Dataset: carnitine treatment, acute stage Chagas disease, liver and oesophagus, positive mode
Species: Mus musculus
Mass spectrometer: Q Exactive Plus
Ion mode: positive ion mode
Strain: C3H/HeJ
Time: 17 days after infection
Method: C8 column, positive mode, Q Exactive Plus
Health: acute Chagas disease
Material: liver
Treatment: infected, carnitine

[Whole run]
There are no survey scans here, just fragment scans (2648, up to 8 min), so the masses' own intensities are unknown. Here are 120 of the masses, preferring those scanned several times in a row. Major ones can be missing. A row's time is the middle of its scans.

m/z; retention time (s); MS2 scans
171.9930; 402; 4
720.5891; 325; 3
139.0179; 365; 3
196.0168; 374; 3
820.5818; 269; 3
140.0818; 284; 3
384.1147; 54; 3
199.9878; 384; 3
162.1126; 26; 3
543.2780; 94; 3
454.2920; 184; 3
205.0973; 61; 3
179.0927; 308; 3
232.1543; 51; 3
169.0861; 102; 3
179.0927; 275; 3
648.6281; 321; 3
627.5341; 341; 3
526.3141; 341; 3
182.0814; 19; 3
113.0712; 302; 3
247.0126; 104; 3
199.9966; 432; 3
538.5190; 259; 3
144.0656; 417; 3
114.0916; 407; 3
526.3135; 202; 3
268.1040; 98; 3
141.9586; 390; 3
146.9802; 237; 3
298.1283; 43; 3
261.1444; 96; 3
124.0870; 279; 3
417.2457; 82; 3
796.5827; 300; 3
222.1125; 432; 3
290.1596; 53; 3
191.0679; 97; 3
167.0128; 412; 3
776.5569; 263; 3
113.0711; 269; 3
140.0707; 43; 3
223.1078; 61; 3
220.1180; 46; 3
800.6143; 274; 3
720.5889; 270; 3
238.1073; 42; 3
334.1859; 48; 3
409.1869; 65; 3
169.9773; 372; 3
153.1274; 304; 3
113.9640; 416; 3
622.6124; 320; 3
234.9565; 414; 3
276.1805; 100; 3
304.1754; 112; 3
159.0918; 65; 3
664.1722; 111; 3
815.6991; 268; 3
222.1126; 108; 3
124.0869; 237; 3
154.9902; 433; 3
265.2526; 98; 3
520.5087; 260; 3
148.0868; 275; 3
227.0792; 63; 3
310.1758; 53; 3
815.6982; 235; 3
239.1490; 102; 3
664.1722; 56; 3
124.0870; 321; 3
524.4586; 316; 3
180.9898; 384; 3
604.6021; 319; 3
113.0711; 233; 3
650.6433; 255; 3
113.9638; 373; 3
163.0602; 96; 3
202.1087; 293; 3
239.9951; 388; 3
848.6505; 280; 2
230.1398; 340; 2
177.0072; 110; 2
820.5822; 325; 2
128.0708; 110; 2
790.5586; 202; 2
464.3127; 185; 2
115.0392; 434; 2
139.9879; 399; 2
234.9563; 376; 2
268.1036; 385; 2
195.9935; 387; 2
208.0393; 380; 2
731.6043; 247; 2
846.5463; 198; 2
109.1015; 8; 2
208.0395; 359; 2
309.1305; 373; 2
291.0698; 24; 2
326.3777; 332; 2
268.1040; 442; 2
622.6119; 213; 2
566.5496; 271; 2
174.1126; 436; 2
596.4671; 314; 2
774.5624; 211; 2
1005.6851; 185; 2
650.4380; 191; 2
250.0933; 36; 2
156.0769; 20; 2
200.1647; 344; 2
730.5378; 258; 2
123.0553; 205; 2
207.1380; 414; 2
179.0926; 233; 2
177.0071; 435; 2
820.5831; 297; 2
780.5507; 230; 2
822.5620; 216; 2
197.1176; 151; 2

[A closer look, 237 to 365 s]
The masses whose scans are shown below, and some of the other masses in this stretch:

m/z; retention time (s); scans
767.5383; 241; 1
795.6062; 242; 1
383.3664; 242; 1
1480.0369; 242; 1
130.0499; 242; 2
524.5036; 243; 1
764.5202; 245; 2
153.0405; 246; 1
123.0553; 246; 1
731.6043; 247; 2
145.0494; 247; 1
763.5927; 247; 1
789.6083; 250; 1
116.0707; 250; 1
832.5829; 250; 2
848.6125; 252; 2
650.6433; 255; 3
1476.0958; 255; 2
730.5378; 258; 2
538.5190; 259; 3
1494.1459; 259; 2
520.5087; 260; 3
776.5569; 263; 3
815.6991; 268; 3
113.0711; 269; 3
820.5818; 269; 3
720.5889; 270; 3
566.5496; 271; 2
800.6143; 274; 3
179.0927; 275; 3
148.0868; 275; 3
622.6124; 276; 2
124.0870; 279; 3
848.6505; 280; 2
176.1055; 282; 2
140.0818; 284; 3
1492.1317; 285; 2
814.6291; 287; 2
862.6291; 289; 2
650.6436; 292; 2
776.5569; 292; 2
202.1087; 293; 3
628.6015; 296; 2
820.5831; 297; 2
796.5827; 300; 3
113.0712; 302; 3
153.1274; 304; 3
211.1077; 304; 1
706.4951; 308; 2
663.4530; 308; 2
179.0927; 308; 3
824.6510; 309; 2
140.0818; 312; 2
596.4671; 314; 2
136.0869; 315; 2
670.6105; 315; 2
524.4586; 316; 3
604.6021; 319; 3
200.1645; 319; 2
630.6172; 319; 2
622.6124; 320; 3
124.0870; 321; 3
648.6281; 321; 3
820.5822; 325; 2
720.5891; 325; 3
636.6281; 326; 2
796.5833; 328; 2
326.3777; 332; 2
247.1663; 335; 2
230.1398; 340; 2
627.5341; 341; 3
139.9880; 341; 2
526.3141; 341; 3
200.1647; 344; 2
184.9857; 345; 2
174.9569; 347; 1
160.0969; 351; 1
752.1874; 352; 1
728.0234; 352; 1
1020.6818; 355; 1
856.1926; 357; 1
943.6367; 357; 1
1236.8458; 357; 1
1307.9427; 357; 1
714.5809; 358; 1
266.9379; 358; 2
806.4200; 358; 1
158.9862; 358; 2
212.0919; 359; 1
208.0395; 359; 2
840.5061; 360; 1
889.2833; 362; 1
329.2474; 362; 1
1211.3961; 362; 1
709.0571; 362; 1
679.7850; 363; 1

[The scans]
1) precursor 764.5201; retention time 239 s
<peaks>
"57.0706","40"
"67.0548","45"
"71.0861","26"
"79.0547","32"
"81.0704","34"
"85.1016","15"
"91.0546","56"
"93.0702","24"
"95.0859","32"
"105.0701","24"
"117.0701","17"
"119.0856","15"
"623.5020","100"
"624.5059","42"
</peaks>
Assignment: Ion formula C43H75NO8P+; adduct and structure open.
Peak assignments:
- 57.0706 C4H9+
- 67.0548 C5H7+
- 71.0861 C5H11+
- 79.0547 C6H7+
- 81.0704 C6H9+
- 85.1016 C6H13+
- 91.0546 C7H7+
- 93.0702 C7H9+
- 95.0859 C7H11+
- 105.0701 C8H9+
- 117.0701 C9H9+
- 119.0856 C9H11+

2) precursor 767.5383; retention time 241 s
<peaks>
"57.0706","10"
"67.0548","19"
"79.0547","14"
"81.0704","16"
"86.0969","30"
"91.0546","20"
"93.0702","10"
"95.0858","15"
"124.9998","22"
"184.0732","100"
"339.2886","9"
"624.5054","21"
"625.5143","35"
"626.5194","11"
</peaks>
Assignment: Ion formula C43H77NO8P+; adduct and structure open. Class: Glycerophospholipids. The selected precursor is its M+1 isotope peak.

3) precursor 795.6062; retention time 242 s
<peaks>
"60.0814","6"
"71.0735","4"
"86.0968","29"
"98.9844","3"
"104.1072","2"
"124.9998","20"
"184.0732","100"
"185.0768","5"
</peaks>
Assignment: A weak lead: PC O-38:5, C46H84NO7P, [M+H]+. The selected precursor is its M+1 isotope peak.

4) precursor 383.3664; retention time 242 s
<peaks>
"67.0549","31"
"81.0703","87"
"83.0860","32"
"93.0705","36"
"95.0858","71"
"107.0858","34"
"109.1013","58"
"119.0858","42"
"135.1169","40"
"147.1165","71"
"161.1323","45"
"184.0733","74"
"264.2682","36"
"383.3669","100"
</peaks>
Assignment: Fragments with one fitting formula: 161.1323 C12H17+, 147.1165 C11H15+, 135.1169 C10H15+, 119.0858 C9H11+, 109.1013 C8H13+, 107.0858 C8H11+, 95.0858 C7H11+, 93.0705 C7H9+, 83.0860 C6H11+, 81.0703 C6H9+, 67.0549 C5H7+. No confident formula. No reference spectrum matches.

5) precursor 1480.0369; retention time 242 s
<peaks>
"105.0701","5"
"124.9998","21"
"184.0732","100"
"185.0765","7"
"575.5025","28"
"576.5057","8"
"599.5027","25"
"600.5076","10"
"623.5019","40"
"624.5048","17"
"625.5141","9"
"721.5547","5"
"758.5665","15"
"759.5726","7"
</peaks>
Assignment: Ion formula C82H149N2O16P2+; adduct and structure open. Another ion of the same compound would help confirm this. Much of the strong signal is not assigned to this ion.

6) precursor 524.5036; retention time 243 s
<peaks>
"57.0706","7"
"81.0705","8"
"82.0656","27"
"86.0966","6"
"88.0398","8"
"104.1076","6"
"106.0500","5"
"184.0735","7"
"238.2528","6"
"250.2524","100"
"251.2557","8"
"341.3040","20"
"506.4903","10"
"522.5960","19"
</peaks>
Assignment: Likely formula C33H65NO3 ([M+H]+, ion C33H66NO3+). A better scan would help confirm this.
Peak assignments:
- 57.0706 C4H9+
- 81.0705 C6H9+
- 82.0656 C5H8N+
- 86.0966 C5H12N+
- 88.0398 C3H6NO2+
- 104.1076 C5H14NO+
- 106.0500 C3H8NO3+
- 238.2528 C16H32N+
- 250.2524 C17H32N+

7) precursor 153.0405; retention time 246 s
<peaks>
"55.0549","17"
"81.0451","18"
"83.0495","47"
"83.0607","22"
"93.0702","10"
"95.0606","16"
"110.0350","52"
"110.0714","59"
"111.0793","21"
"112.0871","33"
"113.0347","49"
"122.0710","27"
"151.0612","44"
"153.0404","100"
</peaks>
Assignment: Tentative composition C5H5N4O2+. A better scan would help confirm this.

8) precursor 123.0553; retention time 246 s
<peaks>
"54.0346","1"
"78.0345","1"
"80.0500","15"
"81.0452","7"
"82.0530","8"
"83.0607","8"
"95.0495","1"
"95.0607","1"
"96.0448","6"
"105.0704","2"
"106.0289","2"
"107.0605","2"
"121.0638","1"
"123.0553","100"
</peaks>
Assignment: Likely Nicotinamide, NC(=O)c1cccnc1 (C6H6N2O, [M+H]+).
Chance of each structure for C6H6N2O [M+H]+:
- Nicotinamide, NC(=O)c1cccnc1: 0.85
- not listed: 0.15
Peak assignments:
- 54.0346 C3H4N+ (loss of C3H3NO)
- 78.0345 C5H4N+ (loss of CH3NO)
- 80.0500 C5H6N+ (loss of HNCO)
- 81.0452 C4H5N2+ (loss of C2H2O)
- 95.0607 C5H7N2+ (loss of CO)
- 96.0448 C5H6NO+ (loss of HCN)
- 106.0289 C6H4NO+ (loss of NH3)
- 123.0553 precursor

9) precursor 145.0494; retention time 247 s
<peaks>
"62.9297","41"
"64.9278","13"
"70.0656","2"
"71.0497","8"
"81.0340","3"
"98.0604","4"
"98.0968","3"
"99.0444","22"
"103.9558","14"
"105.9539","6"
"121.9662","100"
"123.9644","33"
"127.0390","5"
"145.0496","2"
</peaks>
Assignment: Ion formula C6H9O4+; adduct and structure open. Much of the strong signal is not assigned to this ion.

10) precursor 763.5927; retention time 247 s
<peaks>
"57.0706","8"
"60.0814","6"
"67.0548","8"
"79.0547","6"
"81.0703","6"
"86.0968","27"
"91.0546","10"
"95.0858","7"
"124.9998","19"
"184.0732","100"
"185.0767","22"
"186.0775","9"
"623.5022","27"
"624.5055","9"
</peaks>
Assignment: Fragments with one fitting formula: 95.0858 C7H11+, 91.0546 C7H7+, 86.0968 C5H12N+, 81.0703 C6H9+, 79.0547 C6H7+, 67.0548 C5H7+, 60.0814 C3H10N+, 57.0706 C4H9+. No confident formula. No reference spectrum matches.

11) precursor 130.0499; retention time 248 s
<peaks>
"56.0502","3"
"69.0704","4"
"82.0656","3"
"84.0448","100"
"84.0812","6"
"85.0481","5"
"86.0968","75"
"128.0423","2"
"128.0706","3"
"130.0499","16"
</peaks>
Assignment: [M+H]+ of C5H7NO3; probably Pyroglutamic acid, O=C1CCC(C(=O)O)N1 or a near isomer.
Chance of each structure for C5H7NO3 [M+H]+:
- Pyroglutamic acid, O=C1CCC(C(=O)O)N1: 0.41
- 4-hydroxy-2,3-dihydro-1H-pyrrole-2-carboxylic acid, O=C(O)C1CC(O)=CN1: 0.03
- not listed: 0.56
Peak assignments:
- 84.0448 C4H6NO+ (loss of CH2O2)
- 130.0499 precursor

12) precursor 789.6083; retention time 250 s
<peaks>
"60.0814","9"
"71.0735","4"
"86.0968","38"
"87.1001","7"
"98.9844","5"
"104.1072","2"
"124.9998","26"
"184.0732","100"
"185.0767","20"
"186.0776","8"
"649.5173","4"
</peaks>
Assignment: Fragments with one fitting formula: 86.0968 C5H12N+, 60.0814 C3H10N+. No confident formula. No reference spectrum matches.

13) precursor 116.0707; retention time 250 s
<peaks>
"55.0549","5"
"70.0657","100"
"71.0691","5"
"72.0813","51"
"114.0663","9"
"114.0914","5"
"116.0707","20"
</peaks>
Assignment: [M+H]+ of C5H9NO2; best candidate, uncertain: Proline, O=C(O)C1CCCN1. Class: Carboxylic acids and derivatives.
Chance of each structure for C5H9NO2 [M+H]+:
- Proline, O=C(O)C1CCCN1: 0.68
- 2-imino-3-methylbutanoic acid, CC(C)C(=N)C(=O)O: 0.04
- 2-(prop-1-enylamino)acetic acid, CC=CNCC(=O)O: 0.03
- not listed: 0.25
Peak assignments:
- 55.0549 C4H7+ (loss of CH3NO2)
- 70.0657 C4H8N+ (loss of CH2O2)
- 72.0813 C4H10N+ (loss of CO2)
- 116.0707 precursor

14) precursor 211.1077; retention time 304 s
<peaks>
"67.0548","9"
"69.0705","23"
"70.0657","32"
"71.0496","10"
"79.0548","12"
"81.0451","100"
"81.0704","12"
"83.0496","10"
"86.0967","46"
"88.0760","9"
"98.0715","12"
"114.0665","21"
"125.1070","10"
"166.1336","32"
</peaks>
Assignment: Tentative composition C10H15N2O3+.
Chance of each structure for C10H14N2O3 [M+H]+:
- Aprobarbital, C=CCC1(C(C)C)C(=O)NC(=O)NC1=O: 0.21
- not listed: 0.79
Peak assignments:
- 67.0548 C5H7+ (loss of C5H8N2O3)
- 69.0705 C5H9+ (loss of C5H6N2O3)
- 70.0657 C4H8N+ (loss of C6H7NO3)
- 71.0496 C4H7O+ (loss of C6H8N2O2)
- 79.0548 C6H7+ (loss of C4H8N2O3)
- 81.0451 C4H5N2+ (loss of C6H10O3)
- 81.0704 C6H9+ (loss of C4H6N2O3)
- 86.0967 C5H12N+ (loss of C5H3NO3)
- 88.0760 C4H10NO+ (loss of C6H5NO2)
- 125.1070 C7H13N2+ (loss of C3H2O3)

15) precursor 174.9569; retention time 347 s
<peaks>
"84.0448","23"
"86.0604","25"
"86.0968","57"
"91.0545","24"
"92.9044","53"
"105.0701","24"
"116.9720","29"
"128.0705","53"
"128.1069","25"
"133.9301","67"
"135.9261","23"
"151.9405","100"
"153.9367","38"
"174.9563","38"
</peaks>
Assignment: No confident formula. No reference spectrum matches.

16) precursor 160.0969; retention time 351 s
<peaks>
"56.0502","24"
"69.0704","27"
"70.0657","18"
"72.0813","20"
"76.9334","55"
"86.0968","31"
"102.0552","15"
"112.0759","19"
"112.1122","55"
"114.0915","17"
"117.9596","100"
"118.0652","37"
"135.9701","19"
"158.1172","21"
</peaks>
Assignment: Likely formula C7H13NO3 ([M+H]+, ion C7H14NO3+).

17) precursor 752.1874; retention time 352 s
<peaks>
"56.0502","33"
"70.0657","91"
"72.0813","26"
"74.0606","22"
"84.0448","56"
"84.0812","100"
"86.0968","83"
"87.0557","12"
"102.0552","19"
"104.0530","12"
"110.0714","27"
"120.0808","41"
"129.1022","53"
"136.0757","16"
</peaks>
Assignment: Fragments with one fitting formula: 120.0808 C8H10N+, 110.0714 C5H8N3+, 102.0552 C4H8NO2+, 87.0557 C3H7N2O+, 86.0968 C5H12N+, 84.0812 C5H10N+, 84.0448 C4H6NO+, 74.0606 C3H8NO+, 72.0813 C4H10N+, 70.0657 C4H8N+, 56.0502 C3H6N+. Possible markers: 120.0808 (phenylalanine immonium), 110.0714 (histidine immonium), 86.0968 (leucine or isoleucine immonium). No confident formula. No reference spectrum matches.

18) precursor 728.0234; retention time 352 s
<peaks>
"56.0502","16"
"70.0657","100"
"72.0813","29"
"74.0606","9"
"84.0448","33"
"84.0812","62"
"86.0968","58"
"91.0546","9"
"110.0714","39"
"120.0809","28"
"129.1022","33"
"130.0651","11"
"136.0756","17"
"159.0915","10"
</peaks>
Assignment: Fragments with one fitting formula: 159.0915 C10H11N2+, 130.0651 C9H8N+, 120.0809 C8H10N+, 110.0714 C5H8N3+, 91.0546 C7H7+, 86.0968 C5H12N+, 84.0812 C5H10N+, 84.0448 C4H6NO+, 74.0606 C3H8NO+, 72.0813 C4H10N+, 70.0657 C4H8N+, 56.0502 C3H6N+. Possible markers: 120.0809 (phenylalanine immonium), 110.0714 (histidine immonium), 84.0812 (lysine or pipecolate immonium). No confident formula. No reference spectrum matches.

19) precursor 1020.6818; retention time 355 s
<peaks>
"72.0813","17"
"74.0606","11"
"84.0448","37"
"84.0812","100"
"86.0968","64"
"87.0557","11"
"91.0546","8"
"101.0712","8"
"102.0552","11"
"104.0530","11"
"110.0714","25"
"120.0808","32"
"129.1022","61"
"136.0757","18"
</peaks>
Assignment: Fragments with one fitting formula: 120.0808 C8H10N+, 110.0714 C5H8N3+, 102.0552 C4H8NO2+, 101.0712 C4H9N2O+, 91.0546 C7H7+, 87.0557 C3H7N2O+, 86.0968 C5H12N+, 84.0812 C5H10N+, 84.0448 C4H6NO+, 74.0606 C3H8NO+, 72.0813 C4H10N+. Possible markers: 120.0808 (phenylalanine immonium), 110.0714 (histidine immonium), 86.0968 (leucine or isoleucine immonium). No confident formula. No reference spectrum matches.

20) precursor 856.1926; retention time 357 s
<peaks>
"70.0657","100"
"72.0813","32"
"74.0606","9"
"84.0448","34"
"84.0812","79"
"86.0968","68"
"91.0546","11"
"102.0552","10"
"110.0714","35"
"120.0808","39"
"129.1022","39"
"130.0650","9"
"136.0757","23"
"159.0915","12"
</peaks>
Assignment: Fragments with one fitting formula: 159.0915 C10H11N2+, 130.0650 C9H8N+, 120.0808 C8H10N+, 110.0714 C5H8N3+, 102.0552 C4H8NO2+, 91.0546 C7H7+, 86.0968 C5H12N+, 84.0812 C5H10N+, 84.0448 C4H6NO+, 74.0606 C3H8NO+, 72.0813 C4H10N+, 70.0657 C4H8N+. Possible markers: 120.0808 (phenylalanine immonium), 110.0714 (histidine immonium), 86.0968 (leucine or isoleucine immonium). No confident formula. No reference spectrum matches.

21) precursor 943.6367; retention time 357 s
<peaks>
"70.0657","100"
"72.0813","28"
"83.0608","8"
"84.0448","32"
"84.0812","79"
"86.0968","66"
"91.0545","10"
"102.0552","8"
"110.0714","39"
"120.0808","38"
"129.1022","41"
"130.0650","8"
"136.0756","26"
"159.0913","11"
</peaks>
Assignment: Fragments with one fitting formula: 159.0913 C10H11N2+, 130.0650 C9H8N+, 120.0808 C8H10N+, 110.0714 C5H8N3+, 102.0552 C4H8NO2+, 91.0545 C7H7+, 86.0968 C5H12N+, 84.0812 C5H10N+, 84.0448 C4H6NO+, 83.0608 C4H7N2+, 72.0813 C4H10N+, 70.0657 C4H8N+. Possible markers: 120.0808 (phenylalanine immonium), 110.0714 (histidine immonium), 86.0968 (leucine or isoleucine immonium). No confident formula. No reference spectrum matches.

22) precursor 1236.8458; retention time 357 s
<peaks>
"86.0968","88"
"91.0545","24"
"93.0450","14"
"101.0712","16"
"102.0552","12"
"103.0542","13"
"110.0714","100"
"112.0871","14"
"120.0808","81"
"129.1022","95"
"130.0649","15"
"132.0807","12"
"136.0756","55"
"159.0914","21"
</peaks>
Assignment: Fragments with one fitting formula: 159.0914 C10H11N2+, 132.0807 C9H10N+, 130.0649 C9H8N+, 120.0808 C8H10N+, 112.0871 C5H10N3+, 110.0714 C5H8N3+, 103.0542 C8H7+, 102.0552 C4H8NO2+, 101.0712 C4H9N2O+, 93.0450 C5H5N2+, 91.0545 C7H7+, 86.0968 C5H12N+. Possible markers: 159.0914 (tryptophan immonium), 130.0649 (indole methylene), 120.0808 (phenylalanine immonium). No confident formula. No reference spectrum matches.

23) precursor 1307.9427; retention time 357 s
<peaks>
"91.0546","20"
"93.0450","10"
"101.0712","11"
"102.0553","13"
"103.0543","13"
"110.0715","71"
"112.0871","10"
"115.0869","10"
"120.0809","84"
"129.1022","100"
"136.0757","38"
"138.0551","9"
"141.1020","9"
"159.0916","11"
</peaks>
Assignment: Fragments with one fitting formula: 159.0916 C10H11N2+, 120.0809 C8H10N+, 115.0869 C5H11N2O+, 112.0871 C5H10N3+, 110.0715 C5H8N3+, 103.0543 C8H7+, 102.0553 C4H8NO2+, 101.0712 C4H9N2O+, 93.0450 C5H5N2+, 91.0546 C7H7+. Possible markers: 120.0809 (phenylalanine immonium), 110.0715 (histidine immonium), 91.0546 (benzyl or tropylium). No confident formula. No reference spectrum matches.

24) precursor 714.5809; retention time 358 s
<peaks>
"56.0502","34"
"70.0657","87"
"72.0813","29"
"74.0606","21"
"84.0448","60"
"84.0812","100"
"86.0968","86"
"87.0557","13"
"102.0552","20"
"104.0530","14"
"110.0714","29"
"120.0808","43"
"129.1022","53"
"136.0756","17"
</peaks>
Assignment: Fragments with one fitting formula: 120.0808 C8H10N+, 110.0714 C5H8N3+, 102.0552 C4H8NO2+, 87.0557 C3H7N2O+, 86.0968 C5H12N+, 84.0812 C5H10N+, 84.0448 C4H6NO+, 74.0606 C3H8NO+, 72.0813 C4H10N+, 70.0657 C4H8N+, 56.0502 C3H6N+. Possible markers: 120.0808 (phenylalanine immonium), 110.0714 (histidine immonium), 86.0968 (leucine or isoleucine immonium). No confident formula. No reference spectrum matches.

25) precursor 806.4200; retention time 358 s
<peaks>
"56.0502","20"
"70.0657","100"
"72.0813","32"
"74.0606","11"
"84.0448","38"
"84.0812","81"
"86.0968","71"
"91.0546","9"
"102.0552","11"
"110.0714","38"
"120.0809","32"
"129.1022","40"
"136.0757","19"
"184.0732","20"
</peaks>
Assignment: Fragments with one fitting formula: 120.0809 C8H10N+, 110.0714 C5H8N3+, 102.0552 C4H8NO2+, 91.0546 C7H7+, 86.0968 C5H12N+, 84.0812 C5H10N+, 84.0448 C4H6NO+, 74.0606 C3H8NO+, 72.0813 C4H10N+, 70.0657 C4H8N+, 56.0502 C3H6N+. Possible markers: 120.0809 (phenylalanine immonium), 110.0714 (histidine immonium), 84.0812 (lysine or pipecolate immonium). No confident formula. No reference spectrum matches.

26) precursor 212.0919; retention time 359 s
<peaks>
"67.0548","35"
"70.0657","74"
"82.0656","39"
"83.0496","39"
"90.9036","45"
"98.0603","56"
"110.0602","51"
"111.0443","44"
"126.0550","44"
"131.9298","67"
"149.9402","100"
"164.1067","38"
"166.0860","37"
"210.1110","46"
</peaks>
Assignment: Tentative composition C10H14NO4+.
Peak assignments:
- 67.0548 C5H7+ (loss of C5H7NO4)
- 70.0657 C4H8N+ (loss of C6H6O4)
- 82.0656 C5H8N+ (loss of C5H6O4)
- 83.0496 C5H7O+ (loss of C5H7NO3)
- 98.0603 C5H8NO+ (loss of C5H6O3)
- 110.0602 C6H8NO+ (loss of C4H6O3)
- 111.0443 C6H7O2+ (loss of C4H7NO2)
- 126.0550 C6H8NO2+ (loss of C4H6O2)
- 166.0860 C9H12NO2+ (loss of CH2O2)

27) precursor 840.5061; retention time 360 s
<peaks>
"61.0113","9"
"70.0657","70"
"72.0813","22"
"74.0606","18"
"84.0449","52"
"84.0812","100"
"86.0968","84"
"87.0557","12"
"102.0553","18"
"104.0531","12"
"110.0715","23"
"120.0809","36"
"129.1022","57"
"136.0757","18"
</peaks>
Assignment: Fragments with one fitting formula: 120.0809 C8H10N+, 110.0715 C5H8N3+, 102.0553 C4H8NO2+, 87.0557 C3H7N2O+, 86.0968 C5H12N+, 84.0812 C5H10N+, 84.0449 C4H6NO+, 74.0606 C3H8NO+, 72.0813 C4H10N+, 70.0657 C4H8N+. Possible markers: 120.0809 (phenylalanine immonium), 110.0715 (histidine immonium), 86.0968 (leucine or isoleucine immonium). No confident formula. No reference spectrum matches.

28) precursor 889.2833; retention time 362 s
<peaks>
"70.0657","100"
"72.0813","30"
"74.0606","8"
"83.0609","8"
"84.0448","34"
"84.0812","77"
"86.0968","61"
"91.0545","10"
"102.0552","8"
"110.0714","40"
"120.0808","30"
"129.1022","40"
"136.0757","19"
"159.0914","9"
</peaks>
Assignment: Fragments with one fitting formula: 159.0914 C10H11N2+, 120.0808 C8H10N+, 110.0714 C5H8N3+, 102.0552 C4H8NO2+, 91.0545 C7H7+, 86.0968 C5H12N+, 84.0812 C5H10N+, 84.0448 C4H6NO+, 83.0609 C4H7N2+, 74.0606 C3H8NO+, 72.0813 C4H10N+, 70.0657 C4H8N+. Possible markers: 120.0808 (phenylalanine immonium), 110.0714 (histidine immonium), 86.0968 (leucine or isoleucine immonium). No confident formula. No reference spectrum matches.

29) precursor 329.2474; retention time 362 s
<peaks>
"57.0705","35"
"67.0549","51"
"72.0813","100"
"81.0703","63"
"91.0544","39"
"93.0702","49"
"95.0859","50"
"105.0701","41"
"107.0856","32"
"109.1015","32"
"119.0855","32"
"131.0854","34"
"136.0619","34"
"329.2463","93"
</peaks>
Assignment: Ion formula C22H33O2+; adduct and structure open.
Peak assignments:
- 57.0705 C4H9+
- 67.0549 C5H7+
- 81.0703 C6H9+
- 91.0544 C7H7+
- 93.0702 C7H9+
- 95.0859 C7H11+
- 105.0701 C8H9+
- 107.0856 C8H11+
- 109.1015 C8H13+
- 119.0855 C9H11+
- 131.0854 C10H11+ (loss of C12H22O2)
- 329.2463 precursor

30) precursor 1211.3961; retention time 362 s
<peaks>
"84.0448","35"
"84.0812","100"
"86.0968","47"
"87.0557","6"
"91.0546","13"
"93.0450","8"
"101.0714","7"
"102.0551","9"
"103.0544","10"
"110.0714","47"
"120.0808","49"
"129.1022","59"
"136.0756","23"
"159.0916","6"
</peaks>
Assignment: Fragments with one fitting formula: 159.0916 C10H11N2+, 120.0808 C8H10N+, 110.0714 C5H8N3+, 103.0544 C8H7+, 102.0551 C4H8NO2+, 101.0714 C4H9N2O+, 93.0450 C5H5N2+, 91.0546 C7H7+, 87.0557 C3H7N2O+, 86.0968 C5H12N+, 84.0812 C5H10N+, 84.0448 C4H6NO+. Possible markers: 120.0808 (phenylalanine immonium), 110.0714 (histidine immonium), 86.0968 (leucine or isoleucine immonium). No confident formula. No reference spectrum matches.

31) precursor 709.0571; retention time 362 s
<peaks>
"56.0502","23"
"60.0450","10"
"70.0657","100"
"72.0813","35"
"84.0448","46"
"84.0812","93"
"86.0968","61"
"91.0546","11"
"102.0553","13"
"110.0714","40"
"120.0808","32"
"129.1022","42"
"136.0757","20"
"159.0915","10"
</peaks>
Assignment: Fragments with one fitting formula: 159.0915 C10H11N2+, 120.0808 C8H10N+, 110.0714 C5H8N3+, 102.0553 C4H8NO2+, 91.0546 C7H7+, 86.0968 C5H12N+, 84.0812 C5H10N+, 84.0448 C4H6NO+, 72.0813 C4H10N+, 70.0657 C4H8N+, 60.0450 C2H6NO+, 56.0502 C3H6N+. Possible markers: 120.0808 (phenylalanine immonium), 110.0714 (histidine immonium), 86.0968 (leucine or isoleucine immonium). No confident formula. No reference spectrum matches.

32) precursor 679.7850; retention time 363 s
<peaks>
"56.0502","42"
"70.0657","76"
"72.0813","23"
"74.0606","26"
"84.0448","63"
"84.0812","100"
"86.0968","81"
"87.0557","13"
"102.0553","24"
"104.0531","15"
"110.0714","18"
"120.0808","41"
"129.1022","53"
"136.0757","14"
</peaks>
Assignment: Fragments with one fitting formula: 120.0808 C8H10N+, 110.0714 C5H8N3+, 102.0553 C4H8NO2+, 87.0557 C3H7N2O+, 86.0968 C5H12N+, 84.0812 C5H10N+, 84.0448 C4H6NO+, 74.0606 C3H8NO+, 72.0813 C4H10N+, 70.0657 C4H8N+, 56.0502 C3H6N+. Possible markers: 120.0808 (phenylalanine immonium), 110.0714 (histidine immonium), 86.0968 (leucine or isoleucine immonium). No confident formula. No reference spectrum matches.

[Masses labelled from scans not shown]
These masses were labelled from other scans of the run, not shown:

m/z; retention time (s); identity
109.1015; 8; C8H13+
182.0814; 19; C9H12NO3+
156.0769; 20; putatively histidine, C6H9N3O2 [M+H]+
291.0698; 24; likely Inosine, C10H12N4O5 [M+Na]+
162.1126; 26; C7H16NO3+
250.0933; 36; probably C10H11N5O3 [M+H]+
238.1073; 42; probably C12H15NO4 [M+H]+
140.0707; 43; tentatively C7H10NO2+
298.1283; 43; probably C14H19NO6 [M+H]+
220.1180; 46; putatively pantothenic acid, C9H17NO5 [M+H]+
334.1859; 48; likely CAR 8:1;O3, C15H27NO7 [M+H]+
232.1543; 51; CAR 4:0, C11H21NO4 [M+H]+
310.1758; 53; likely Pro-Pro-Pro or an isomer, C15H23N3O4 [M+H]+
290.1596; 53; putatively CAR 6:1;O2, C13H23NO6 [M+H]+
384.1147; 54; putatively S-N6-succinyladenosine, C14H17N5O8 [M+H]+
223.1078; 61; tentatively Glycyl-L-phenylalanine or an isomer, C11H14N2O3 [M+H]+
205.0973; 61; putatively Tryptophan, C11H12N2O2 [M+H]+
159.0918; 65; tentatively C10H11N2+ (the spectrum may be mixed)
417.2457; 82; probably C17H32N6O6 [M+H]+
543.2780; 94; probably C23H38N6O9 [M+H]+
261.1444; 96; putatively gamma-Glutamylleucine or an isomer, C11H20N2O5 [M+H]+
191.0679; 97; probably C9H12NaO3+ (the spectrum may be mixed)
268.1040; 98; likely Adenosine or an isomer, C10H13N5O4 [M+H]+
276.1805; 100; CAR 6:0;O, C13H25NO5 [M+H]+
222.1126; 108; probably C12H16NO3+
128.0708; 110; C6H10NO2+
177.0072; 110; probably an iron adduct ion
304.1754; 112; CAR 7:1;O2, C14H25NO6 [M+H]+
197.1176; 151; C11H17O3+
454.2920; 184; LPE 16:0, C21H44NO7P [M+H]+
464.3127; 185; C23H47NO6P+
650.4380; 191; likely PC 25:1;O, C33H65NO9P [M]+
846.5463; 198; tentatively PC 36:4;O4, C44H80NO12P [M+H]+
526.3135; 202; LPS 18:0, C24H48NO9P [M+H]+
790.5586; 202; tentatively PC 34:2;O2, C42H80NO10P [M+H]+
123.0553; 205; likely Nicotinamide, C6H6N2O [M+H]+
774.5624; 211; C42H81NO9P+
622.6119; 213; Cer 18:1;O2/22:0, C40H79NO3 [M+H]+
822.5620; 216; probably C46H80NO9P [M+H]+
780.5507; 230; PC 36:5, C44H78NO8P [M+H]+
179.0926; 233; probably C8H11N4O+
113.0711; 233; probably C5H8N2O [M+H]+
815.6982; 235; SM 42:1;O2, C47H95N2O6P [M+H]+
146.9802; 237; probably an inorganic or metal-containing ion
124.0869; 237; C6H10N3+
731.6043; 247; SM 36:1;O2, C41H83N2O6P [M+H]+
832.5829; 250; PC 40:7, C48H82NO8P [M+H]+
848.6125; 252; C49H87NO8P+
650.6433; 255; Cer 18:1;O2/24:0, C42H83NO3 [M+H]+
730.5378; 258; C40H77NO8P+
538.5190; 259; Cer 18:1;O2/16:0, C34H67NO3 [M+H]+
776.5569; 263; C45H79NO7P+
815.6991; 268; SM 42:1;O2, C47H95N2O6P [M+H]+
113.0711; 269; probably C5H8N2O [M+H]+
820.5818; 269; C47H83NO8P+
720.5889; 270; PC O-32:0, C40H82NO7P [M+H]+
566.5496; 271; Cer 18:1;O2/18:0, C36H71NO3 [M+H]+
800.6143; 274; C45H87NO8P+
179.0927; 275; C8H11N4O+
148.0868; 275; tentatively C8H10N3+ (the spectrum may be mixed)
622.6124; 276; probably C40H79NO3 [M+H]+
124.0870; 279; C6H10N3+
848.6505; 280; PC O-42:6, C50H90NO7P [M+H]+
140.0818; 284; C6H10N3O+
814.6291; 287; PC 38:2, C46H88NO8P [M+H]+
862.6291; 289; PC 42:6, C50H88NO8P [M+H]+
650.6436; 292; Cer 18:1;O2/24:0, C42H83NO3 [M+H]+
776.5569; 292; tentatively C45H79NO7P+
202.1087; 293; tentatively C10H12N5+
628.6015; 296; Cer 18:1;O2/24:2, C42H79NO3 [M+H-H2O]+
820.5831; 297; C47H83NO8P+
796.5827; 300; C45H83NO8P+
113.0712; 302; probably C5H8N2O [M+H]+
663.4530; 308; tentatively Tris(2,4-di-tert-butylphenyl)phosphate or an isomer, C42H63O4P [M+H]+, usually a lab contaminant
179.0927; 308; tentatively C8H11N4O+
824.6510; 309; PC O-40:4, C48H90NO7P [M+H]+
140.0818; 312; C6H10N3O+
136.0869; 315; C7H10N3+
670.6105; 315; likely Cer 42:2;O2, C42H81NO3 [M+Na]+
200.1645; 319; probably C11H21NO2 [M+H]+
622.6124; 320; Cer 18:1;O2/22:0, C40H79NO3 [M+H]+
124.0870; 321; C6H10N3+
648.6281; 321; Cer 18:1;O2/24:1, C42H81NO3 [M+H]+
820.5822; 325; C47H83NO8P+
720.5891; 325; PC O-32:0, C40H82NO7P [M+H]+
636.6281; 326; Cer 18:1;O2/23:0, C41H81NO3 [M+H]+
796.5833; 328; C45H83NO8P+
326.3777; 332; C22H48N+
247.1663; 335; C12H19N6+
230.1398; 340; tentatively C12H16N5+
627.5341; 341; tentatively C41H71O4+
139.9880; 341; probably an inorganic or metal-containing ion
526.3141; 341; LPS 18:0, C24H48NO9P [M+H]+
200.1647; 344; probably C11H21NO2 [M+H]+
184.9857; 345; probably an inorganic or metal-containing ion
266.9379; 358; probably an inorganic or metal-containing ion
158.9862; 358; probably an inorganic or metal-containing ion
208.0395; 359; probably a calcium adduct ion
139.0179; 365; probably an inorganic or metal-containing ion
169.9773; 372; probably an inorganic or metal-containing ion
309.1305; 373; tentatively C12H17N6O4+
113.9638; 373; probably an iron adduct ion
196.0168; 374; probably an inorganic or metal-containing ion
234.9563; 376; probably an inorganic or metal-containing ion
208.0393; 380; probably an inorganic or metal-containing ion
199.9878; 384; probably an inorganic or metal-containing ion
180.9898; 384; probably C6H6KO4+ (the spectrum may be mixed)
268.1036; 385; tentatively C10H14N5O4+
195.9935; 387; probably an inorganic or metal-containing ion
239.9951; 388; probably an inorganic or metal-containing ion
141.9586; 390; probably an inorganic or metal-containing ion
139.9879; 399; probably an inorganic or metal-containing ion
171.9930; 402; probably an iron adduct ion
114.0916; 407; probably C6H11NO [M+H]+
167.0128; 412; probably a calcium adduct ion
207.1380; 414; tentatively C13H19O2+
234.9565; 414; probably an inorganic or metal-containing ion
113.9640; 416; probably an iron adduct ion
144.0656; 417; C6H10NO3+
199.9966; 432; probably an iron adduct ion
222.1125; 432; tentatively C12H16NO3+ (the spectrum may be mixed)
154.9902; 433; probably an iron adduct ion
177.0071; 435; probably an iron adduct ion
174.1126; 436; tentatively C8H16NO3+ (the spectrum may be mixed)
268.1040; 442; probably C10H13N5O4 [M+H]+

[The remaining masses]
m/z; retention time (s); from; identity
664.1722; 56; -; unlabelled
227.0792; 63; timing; probably [M+Na]+ of the molecule that gives 205.0973 (putatively Tryptophan)
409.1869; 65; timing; probably [2M+H]+ of the molecule that gives 205.0973 (putatively Tryptophan)
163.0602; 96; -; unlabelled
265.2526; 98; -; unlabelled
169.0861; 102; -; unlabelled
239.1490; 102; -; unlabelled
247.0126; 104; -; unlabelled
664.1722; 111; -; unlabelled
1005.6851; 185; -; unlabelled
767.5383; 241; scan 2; perhaps an isotope peak of C43H77NO8P+
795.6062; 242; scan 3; perhaps an isotope peak of C46H85NO7P+
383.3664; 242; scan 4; unlabelled
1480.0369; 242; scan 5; probably C82H149N2O16P2+ (the spectrum may be mixed)
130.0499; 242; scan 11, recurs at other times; likely Pyroglutamic acid or an isomer, C5H7NO3 [M+H]+ (perhaps background, or a peak's tail)
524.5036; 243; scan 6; probably C33H65NO3 [M+H]+
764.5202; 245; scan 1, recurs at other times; C43H75NO8P+ (perhaps background, or a peak's tail)
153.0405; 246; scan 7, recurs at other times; tentatively C5H5N4O2+ (perhaps background, or a peak's tail)
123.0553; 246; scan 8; likely Nicotinamide, C6H6N2O [M+H]+
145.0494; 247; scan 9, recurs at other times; probably C6H9O4+ (the spectrum may be mixed) (perhaps background, or a peak's tail)
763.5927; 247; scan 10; unlabelled
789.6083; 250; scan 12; unlabelled
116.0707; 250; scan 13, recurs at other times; tentatively Proline, C5H9NO2 [M+H]+ (perhaps background, or a peak's tail)
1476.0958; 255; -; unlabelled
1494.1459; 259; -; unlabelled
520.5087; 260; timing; probably [M+H-H2O]+ of the molecule that gives 538.5190 (Cer 18:1;O2/16:0)
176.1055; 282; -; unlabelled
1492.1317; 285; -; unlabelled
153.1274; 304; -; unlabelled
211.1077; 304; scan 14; tentatively C10H15N2O3+
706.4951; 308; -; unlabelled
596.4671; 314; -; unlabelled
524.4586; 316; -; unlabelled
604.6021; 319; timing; probably [M+H-H2O]+ of the molecule that gives 622.6124 (Cer 18:1;O2/22:0)
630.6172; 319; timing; probably [M+H-H2O]+ of the molecule that gives 648.6281 (Cer 18:1;O2/24:1)
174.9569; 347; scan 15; unlabelled
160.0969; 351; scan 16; probably C7H13NO3 [M+H]+
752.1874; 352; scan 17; unlabelled
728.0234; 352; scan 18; unlabelled
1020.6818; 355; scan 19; unlabelled
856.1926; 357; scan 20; unlabelled
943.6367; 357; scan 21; unlabelled
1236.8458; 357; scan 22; unlabelled
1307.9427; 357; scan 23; unlabelled
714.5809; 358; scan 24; unlabelled
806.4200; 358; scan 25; unlabelled
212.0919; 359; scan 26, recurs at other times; tentatively C10H14NO4+ (perhaps background, or a peak's tail)
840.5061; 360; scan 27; unlabelled
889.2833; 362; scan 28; unlabelled
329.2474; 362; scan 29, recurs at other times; C22H33O2+ (perhaps background, or a peak's tail)
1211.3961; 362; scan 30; unlabelled
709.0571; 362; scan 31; unlabelled
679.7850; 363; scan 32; unlabelled
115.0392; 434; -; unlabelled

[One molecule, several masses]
- At 61 s, 3 masses probably come from one molecule, putatively Tryptophan (C11H12N2O2): 205.0973 [M+H]+, 227.0792 [M+Na]+ and 409.1869 [2M+H]+.
- At 259 s, 2 masses probably come from one molecule, Cer 18:1;O2/16:0 (C34H67NO3): 538.5190 [M+H]+ and 520.5087 [M+H-H2O]+.
- At 320 s, 2 masses probably come from one molecule, Cer 18:1;O2/22:0 (C40H79NO3): 622.6124 [M+H]+ and 604.6021 [M+H-H2O]+.
- At 321 s, 2 masses probably come from one molecule, Cer 18:1;O2/24:1 (C42H81NO3): 648.6281 [M+H]+ and 630.6172 [M+H-H2O]+.